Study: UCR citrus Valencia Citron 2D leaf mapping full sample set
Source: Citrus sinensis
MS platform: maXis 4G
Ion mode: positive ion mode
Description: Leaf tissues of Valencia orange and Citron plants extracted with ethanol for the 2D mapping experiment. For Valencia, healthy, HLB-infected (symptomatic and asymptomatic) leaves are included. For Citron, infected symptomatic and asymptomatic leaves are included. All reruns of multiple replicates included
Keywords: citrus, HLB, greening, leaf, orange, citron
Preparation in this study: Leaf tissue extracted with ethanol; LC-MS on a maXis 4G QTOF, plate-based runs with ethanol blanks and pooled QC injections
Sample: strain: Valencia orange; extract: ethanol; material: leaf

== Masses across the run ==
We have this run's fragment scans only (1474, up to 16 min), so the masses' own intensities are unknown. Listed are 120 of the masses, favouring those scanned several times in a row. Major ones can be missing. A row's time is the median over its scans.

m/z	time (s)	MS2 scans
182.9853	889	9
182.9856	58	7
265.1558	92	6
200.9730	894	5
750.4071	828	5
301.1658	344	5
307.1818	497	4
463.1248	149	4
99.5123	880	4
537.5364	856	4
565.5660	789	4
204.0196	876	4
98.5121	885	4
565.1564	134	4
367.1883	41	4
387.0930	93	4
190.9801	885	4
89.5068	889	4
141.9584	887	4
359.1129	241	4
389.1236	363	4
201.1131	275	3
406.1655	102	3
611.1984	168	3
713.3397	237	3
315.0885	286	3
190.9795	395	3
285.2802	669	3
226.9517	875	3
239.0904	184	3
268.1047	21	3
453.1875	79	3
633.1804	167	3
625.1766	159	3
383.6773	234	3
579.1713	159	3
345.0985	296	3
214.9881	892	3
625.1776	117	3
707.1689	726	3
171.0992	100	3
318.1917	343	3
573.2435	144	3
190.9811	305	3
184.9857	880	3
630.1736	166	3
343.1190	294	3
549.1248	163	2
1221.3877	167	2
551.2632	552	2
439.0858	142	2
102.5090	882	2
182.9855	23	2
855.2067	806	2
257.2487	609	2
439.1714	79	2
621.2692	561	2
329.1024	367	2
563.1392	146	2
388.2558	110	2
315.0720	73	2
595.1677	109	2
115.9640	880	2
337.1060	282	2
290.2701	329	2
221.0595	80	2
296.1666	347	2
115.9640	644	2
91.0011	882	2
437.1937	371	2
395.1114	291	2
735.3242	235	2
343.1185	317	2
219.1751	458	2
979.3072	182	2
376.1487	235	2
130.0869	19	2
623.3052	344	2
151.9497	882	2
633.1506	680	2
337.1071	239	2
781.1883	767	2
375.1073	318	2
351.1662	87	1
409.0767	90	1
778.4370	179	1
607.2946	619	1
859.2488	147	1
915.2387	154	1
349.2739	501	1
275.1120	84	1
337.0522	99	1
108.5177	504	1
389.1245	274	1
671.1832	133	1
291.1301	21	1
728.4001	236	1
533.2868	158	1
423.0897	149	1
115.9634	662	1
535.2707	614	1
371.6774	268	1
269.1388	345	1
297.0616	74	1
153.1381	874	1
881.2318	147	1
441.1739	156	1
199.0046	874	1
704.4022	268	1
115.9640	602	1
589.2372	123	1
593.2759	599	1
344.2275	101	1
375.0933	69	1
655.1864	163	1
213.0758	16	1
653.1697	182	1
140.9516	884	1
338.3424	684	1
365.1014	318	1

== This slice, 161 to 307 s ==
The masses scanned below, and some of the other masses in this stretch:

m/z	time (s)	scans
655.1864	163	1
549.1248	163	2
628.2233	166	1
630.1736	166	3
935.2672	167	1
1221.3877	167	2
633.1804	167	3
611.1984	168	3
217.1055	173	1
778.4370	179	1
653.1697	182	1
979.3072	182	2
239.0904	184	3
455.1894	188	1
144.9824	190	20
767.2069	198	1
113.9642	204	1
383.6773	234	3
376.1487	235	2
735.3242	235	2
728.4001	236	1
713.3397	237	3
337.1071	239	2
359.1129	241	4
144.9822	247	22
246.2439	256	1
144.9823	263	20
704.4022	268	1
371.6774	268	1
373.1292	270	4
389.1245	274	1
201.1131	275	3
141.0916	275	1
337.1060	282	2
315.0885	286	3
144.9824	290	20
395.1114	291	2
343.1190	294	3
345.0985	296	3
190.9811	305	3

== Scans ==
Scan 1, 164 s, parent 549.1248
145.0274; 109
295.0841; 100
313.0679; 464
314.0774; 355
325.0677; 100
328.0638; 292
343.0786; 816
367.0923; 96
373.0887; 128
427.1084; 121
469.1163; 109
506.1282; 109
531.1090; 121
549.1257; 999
Ion C25H25O14+, likely [M+H]+ of C25H24O14; structure open.
Candidates for C25H24O14 [M+H]+, with the chance of each:
- COc1cc(-c2coc3c(C4OC(COC(=O)CC(=O)O)C(O)C(O)C4O)c(O)cc(O)c3c2=O)ccc1O (in silico): 0.10
- COc1cc(-c2cc(=O)c3c(O)cc(O)c(C4OC(COC(=O)CC(=O)O)C(O)C(O)C4O)c3o2)ccc1O (in silico): 0.05
- not listed: 0.85
Peak assignments:
- 145.0274: C9H5O2+
- 313.0679: C17H13O6+
- 325.0677: C18H13O6+
- 343.0786: C18H15O7+
- 367.0923: C24H15O4+
- 373.0887: C19H17O8+
- 531.1090: C25H23O13+
- 549.1257: C25H25O14+ (precursor)

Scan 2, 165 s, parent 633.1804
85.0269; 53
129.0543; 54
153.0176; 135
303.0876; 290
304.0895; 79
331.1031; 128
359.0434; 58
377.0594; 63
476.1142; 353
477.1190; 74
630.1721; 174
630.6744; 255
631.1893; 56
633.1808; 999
Likely COc1cc(C2CC(=O)c3c(O)cc(OC4OC(CO)C(O)C(O)C4OC4OC(C)C(O)C(O)C4O)cc3O2)ccc1O or a close isomer (C28H34O15, [M+Na]+).
Peak assignments:
- 129.0543: C6H9O3+
- 153.0176: C7H5O4+
- 303.0876: C16H15O6+
- 331.1031: C14H19O9+
- 377.0594: C19H14NaO7+
- 633.1808: C28H34NaO15+ (precursor)

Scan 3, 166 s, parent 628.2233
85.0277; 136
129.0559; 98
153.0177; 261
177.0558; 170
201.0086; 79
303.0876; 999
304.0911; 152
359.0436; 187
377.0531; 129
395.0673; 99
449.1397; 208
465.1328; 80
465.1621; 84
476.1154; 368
Appears at about the same time as scan 2, and the two masses fit one molecule, C28H34O15, as [M+Na]+ there and [M+NH4]+ here. So this ion is probably C28H38NO15+.
Peak assignments:
- 85.0277: C4H5O2+
- 153.0177: C7H5O4+
- 359.0436: C10H15O14+
- 377.0531: C10H17O15+
- 449.1397: C22H25O10+

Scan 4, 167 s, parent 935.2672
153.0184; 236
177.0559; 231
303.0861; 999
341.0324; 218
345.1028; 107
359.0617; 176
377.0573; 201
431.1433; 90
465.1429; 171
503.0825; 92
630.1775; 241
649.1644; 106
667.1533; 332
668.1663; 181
Best ion formula, uncertain: C39H51O26+.
Peak assignments:
- 153.0184: C7H5O4+
- 303.0861: C16H15O6+
- 341.0324: C10H13O13+
- 345.1028: C11H21O12+
- 359.0617: C14H15O11+
- 431.1433: C33H19O+
- 465.1429: C15H29O16+

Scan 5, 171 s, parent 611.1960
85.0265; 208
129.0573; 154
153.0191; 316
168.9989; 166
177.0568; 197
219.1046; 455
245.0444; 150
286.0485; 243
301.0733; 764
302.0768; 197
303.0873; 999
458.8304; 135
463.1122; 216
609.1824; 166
Comes out with scan 2, and the two masses fit one molecule, C28H34O15, as [M+Na]+ there and [M+H]+ here. From this scan alone: Tentatively Hesperidin, COc1ccc(C2CC(=O)c3c(O)cc(OC4OC(COC5OC(C)C(O)C(O)C5O)C(O)C(O)C4O)cc3O2)cc1O or a related isomer (C28H34O15, [M+H]+). Class: Flavonoids.
Candidates for C28H34O15 [M+H]+, with the chance of each:
- Hesperidin, COc1ccc(C2CC(=O)c3c(O)cc(OC4OC(COC5OC(C)C(O)C(O)C5O)C(O)C(O)C4O)cc3O2)cc1O: 0.18
- COc1cc(O)cc(C2CC(=O)c3c(O)cc(OC4OC(CO)C(O)C(O)C4OC4OC(C)C(O)C(O)C4O)cc3O2)c1: 0.06
- Neohesperidin, COc1ccc(C2CC(=O)c3c(O)cc(OC4OC(CO)C(O)C(O)C4OC4OC(C)C(O)C(O)C4O)cc3O2)cc1O: 0.06
- Clematin, COc1cc(C2CC(=O)c3c(O)cc(OC4OC(COC5OC(C)C(O)C(O)C5O)C(O)C(O)C4O)cc3O2)ccc1O: 0.03
- not listed: 0.67
Peak assignments:
- 153.0191: C7H5O4+
- 245.0444: C13H9O5+
- 301.0733: C9H17O11+
- 303.0873: C16H15O6+

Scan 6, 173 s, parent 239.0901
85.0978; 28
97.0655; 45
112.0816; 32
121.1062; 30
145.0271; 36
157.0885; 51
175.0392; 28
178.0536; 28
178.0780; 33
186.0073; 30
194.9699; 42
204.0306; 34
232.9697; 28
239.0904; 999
Best ion formula, uncertain: C10H16NaO5+. This ion alone may not settle the call.

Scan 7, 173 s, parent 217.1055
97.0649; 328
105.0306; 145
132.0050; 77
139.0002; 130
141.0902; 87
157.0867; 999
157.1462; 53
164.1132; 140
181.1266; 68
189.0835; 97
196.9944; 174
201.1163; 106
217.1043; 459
Best ion formula, uncertain: C10H17O5+. This ion alone may not settle the call.
Peak assignments:
- 97.0649: C6H9O+
- 141.0902: C8H13O2+
- 157.0867: C8H13O3+
- 217.1043: C10H17O5+ (precursor)

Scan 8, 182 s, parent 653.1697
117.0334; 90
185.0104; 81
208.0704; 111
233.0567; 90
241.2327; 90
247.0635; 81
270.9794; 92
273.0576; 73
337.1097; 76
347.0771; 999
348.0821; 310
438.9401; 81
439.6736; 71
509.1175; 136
Best ion formula, uncertain: C29H33O17+.
Candidates for C29H32O17 [M+H]+, with the chance of each:
- COc1cc(-c2oc3c(OC)c(O)cc(O)c3c(=O)c2OC2OC(COC(=O)CC(C)(O)CC(=O)O)C(O)C(O)C2O)ccc1O: 0.20
- not listed: 0.80
Peak assignments:
- 117.0334: C8H5O+
- 247.0635: C6H15O10+
- 273.0576: C11H13O8+
- 337.1097: C13H21O10+
- 347.0771: C17H15O8+

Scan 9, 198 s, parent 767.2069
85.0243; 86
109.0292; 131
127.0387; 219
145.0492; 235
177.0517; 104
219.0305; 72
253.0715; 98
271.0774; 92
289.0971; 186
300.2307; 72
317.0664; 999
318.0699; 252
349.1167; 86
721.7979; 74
Ion C34H39O20+, likely [M+H]+ of C34H38O20; structure open. A better scan would help confirm this.
Peak assignments:
- 109.0292: C6H5O2+
- 127.0387: C6H7O3+
- 145.0492: C6H9O4+
- 253.0715: C12H13O6+
- 317.0664: C16H13O7+

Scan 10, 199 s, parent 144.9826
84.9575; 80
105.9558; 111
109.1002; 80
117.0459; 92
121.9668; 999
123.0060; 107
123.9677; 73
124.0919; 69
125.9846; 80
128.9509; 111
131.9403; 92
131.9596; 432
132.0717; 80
Best ion formula, uncertain: C5H2N2NaS+. A better scan would help confirm this. Some main peaks are unassigned, so the spectrum may be mixed.

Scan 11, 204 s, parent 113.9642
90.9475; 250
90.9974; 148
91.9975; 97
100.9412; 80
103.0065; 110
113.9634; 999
Reads as inorganic or metal-containing ion. A better scan would help confirm this.

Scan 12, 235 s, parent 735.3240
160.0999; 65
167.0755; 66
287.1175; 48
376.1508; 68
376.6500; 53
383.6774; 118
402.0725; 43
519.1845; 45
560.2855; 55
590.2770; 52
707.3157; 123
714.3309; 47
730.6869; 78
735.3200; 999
Best ion formula, uncertain: C37H44N8NaO7+. This ion alone may not settle the call.

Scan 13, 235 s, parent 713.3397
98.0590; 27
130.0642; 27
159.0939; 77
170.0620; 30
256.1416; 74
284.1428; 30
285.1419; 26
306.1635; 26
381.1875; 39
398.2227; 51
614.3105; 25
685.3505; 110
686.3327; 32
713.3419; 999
Best ion formula, uncertain: C37H45N8O7+. A better scan would help confirm this.
Peak assignments:
- 98.0590: C5H8NO+
- 130.0642: C9H8N+
- 398.2227: C26H28N3O+
- 686.3327: C36H44N7O7+
- 713.3419: C37H45N8O7+ (precursor)

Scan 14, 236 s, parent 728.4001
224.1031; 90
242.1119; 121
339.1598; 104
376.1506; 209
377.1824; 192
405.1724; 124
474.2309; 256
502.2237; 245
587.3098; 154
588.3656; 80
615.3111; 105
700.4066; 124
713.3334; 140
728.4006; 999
Best ion formula, uncertain: C36H54N7O9+.
Candidates for C36H53N7O9 [M+H]+, with the chance of each:
- CC(C)CC1NC(=O)C(Cc2ccc(O)cc2)NC(=O)CNC(=O)C(CO)NC(=O)C2CCCN2C(=O)C2CCCN2C(=O)C(CC(C)C)NC1=O: 0.23
- Citrusin III, CC(C)CC1NC(=O)C2CCCN2C(=O)C(CO)NC(=O)CNC(=O)C(Cc2ccc(O)cc2)NC(=O)C2CCCN2C(=O)C(CC(C)C)NC1=O: 0.15
- not listed: 0.62
Peak assignments:
- 224.1031: C10H14N3O3+
- 242.1119: C10H16N3O4+
- 502.2237: C19H32N7O9+
- 700.4066: C35H54N7O8+
- 728.4006: C36H54N7O9+ (precursor)

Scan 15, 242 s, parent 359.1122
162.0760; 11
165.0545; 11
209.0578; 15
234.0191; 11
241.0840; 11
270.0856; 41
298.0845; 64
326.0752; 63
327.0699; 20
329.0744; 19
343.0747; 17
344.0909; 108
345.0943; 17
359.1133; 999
Ion C19H19O7+, likely [M+H]+ of C19H18O7; structure open. Class: Flavonoids.
Candidates for C19H18O7 [M+H]+, with the chance of each:
- 5-Hydroxy-7,2',4',5'-tetramethoxyflavone, COc1cc(O)c2c(=O)cc(-c3cc(OC)c(OC)cc3OC)oc2c1: 0.06
- COc1cc(-c2cc(=O)c3c(OC)c(OC)ccc3o2)cc(OC)c1O: 0.04
- 7-hydroxy-5,3',4',5'-tetramethoxyflavone, COc1cc(-c2cc(=O)c3c(OC)cc(O)cc3o2)cc(OC)c1OC: 0.04
- COc1cc(-c2cc(=O)c3c(O)c(C)c(O)cc3o2)cc(OC)c1OC: 0.03
- not listed: 0.83
Peak assignments:
- 165.0545: C9H9O3+
- 209.0578: C14H9O2+
- 241.0840: C15H13O3+
- 359.1133: C19H19O7+ (precursor)

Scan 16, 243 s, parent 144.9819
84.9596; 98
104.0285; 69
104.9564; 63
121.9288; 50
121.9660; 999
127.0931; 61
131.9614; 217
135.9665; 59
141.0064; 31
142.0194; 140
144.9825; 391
Best ion formula, uncertain: C2H7ClO3P+. A better scan would help confirm this. Some main peaks are unassigned, so the spectrum may be mixed.

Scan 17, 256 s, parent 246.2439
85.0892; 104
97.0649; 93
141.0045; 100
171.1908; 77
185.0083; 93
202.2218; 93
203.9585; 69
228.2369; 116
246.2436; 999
Best ion formula, uncertain: C14H32NO2+. A better scan would help confirm this.

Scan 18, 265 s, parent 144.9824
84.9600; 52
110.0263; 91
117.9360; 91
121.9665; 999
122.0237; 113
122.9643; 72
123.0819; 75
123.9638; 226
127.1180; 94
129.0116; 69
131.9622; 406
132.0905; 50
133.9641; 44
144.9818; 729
Reads as inorganic or metal-containing ion.

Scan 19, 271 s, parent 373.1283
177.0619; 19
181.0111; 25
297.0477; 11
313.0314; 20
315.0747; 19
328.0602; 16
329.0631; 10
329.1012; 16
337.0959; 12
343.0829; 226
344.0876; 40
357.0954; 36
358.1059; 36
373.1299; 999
Ion C20H21O7+, likely [M+H]+ of C20H20O7; structure open.
Candidates for C20H20O7 [M+H]+, with the chance of each:
- Sinensetin, COc1ccc(-c2cc(=O)c3c(OC)c(OC)c(OC)cc3o2)cc1OC: 0.05
- Auranetin, COc1ccc(-c2oc3c(OC)c(OC)c(OC)cc3c(=O)c2OC)cc1: 0.05
- not listed: 0.90
Peak assignments:
- 181.0111: C8H5O5+
- 329.0631: C17H13O7+
- 329.1012: C18H17O6+
- 343.0829: C18H15O7+
- 357.0954: C19H17O7+
- 373.1299: C20H21O7+ (precursor)

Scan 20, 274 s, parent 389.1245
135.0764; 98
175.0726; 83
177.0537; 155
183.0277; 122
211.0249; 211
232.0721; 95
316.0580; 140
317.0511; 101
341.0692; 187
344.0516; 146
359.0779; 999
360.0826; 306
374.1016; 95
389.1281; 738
Tentative formulas, best first: C21H17N4O4+ 0.12. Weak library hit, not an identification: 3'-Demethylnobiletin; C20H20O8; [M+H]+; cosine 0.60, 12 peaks.

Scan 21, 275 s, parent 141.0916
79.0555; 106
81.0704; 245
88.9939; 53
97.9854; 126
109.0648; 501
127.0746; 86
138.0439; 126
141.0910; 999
Ion formula C8H13O2+; adduct and structure open. A better scan would help confirm this.
Peak assignments:
- 81.0704: C6H9+
- 109.0648: C7H9O+
- 127.0746: C7H11O2+
- 141.0910: C8H13O2+ (precursor)

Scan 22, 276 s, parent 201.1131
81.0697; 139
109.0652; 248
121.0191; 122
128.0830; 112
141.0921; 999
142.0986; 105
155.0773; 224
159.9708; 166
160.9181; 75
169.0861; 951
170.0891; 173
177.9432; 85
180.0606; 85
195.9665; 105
Ion formula C10H17O4+; adduct and structure open. A better scan would help confirm this.

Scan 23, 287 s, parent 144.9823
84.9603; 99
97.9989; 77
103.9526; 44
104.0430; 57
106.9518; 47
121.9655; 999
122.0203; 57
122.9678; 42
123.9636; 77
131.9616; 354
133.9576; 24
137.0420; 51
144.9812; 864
Reads as inorganic or metal-containing ion.

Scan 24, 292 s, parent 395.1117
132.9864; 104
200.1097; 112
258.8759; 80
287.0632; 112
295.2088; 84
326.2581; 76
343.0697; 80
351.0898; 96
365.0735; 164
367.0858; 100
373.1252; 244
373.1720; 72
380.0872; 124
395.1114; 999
Ion formula C20H20NaO7+; adduct and structure open. A better scan would help confirm this.

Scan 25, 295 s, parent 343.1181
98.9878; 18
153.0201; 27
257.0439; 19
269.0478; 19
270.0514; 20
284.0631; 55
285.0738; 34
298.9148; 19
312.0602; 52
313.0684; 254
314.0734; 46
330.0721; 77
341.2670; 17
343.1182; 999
Ion C19H19O6+, likely [M+H]+ of C19H18O6; structure open.
Peak assignments:
- 257.0439: C14H9O5+
- 285.0738: C16H13O5+
- 313.0684: C17H13O6+
- 343.1182: C19H19O6+ (precursor)

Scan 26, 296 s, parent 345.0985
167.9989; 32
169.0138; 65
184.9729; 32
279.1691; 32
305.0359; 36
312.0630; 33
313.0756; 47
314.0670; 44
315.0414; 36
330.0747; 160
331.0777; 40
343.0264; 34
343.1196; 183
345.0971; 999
Ion formula C18H17O7+; adduct and structure open. A better scan would help confirm this.

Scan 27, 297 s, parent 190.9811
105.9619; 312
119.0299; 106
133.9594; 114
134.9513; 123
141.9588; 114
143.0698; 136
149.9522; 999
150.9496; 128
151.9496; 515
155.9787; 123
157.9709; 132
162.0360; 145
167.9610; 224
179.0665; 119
Reads as inorganic or metal-containing ion. A better scan would help confirm this.

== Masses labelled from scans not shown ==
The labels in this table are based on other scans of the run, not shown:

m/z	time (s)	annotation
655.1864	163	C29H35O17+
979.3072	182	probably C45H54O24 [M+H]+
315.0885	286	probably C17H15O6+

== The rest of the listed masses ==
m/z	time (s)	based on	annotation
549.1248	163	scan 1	probably C25H24O14 [M+H]+
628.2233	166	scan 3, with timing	probably [M+NH4]+ of the molecule that gives 633.1804 (C28H34O15)
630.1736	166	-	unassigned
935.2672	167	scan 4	tentatively C39H51O26+
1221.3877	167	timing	probably [2M+H]+ of the molecule that gives 633.1804 (C28H34O15)
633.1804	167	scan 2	likely COc1cc(C2CC(=O)c3c(O)cc(OC4OC(CO)C(O)C(O)C4OC4OC(C)C(O)C(O)C4O)cc3O2)ccc1O or an isomer, C28H34O15 [M+Na]+
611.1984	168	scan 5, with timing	tentatively Hesperidin or an isomer, C28H34O15 [M+H]+, though it may just be [M+H]+ of the molecule that gives 633.1804 (C28H34O15)
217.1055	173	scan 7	tentatively C10H17O5+
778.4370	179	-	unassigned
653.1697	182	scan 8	tentatively C29H33O17+
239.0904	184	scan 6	tentatively C10H16NaO5+
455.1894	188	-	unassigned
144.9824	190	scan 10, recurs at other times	tentatively C5H2N2NaS+ (the spectrum may be mixed) (perhaps background, or a peak's tail)
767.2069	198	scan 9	probably C34H38O20 [M+H]+
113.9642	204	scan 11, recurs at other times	probably an inorganic or metal-containing ion (perhaps background, or a peak's tail)
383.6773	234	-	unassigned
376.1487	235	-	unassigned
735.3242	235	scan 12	tentatively C37H44N8NaO7+
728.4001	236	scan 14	tentatively C36H54N7O9+
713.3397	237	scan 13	tentatively C37H45N8O7+
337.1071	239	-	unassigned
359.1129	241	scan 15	probably C19H18O7 [M+H]+
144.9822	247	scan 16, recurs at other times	tentatively C2H7ClO3P+ (the spectrum may be mixed) (perhaps background, or a peak's tail)
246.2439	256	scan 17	tentatively C14H32NO2+
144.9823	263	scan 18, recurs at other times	probably an inorganic or metal-containing ion (perhaps background, or a peak's tail)
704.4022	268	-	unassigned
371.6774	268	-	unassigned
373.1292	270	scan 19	probably C20H20O7 [M+H]+
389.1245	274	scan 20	unassigned
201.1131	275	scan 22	probably C10H17O4+
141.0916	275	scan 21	probably C8H13O2+
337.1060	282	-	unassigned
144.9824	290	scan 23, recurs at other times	probably an inorganic or metal-containing ion (perhaps background, or a peak's tail)
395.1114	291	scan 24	probably C20H20NaO7+
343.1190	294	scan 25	probably C19H18O6 [M+H]+
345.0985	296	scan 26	probably C18H17O7+
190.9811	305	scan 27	probably an inorganic or metal-containing ion

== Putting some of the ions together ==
- At 167 s, 3 masses probably come from one molecule, likely COc1cc(C2CC(=O)c3c(O)cc(OC4OC(CO)C(O)C(O)C4OC4OC(C)C(O)C(O)C4O)cc3O2)ccc1O or an isomer (C28H34O15): 633.1804 [M+Na]+, 628.2233 [M+NH4]+ and 1221.3877 [2M+H]+.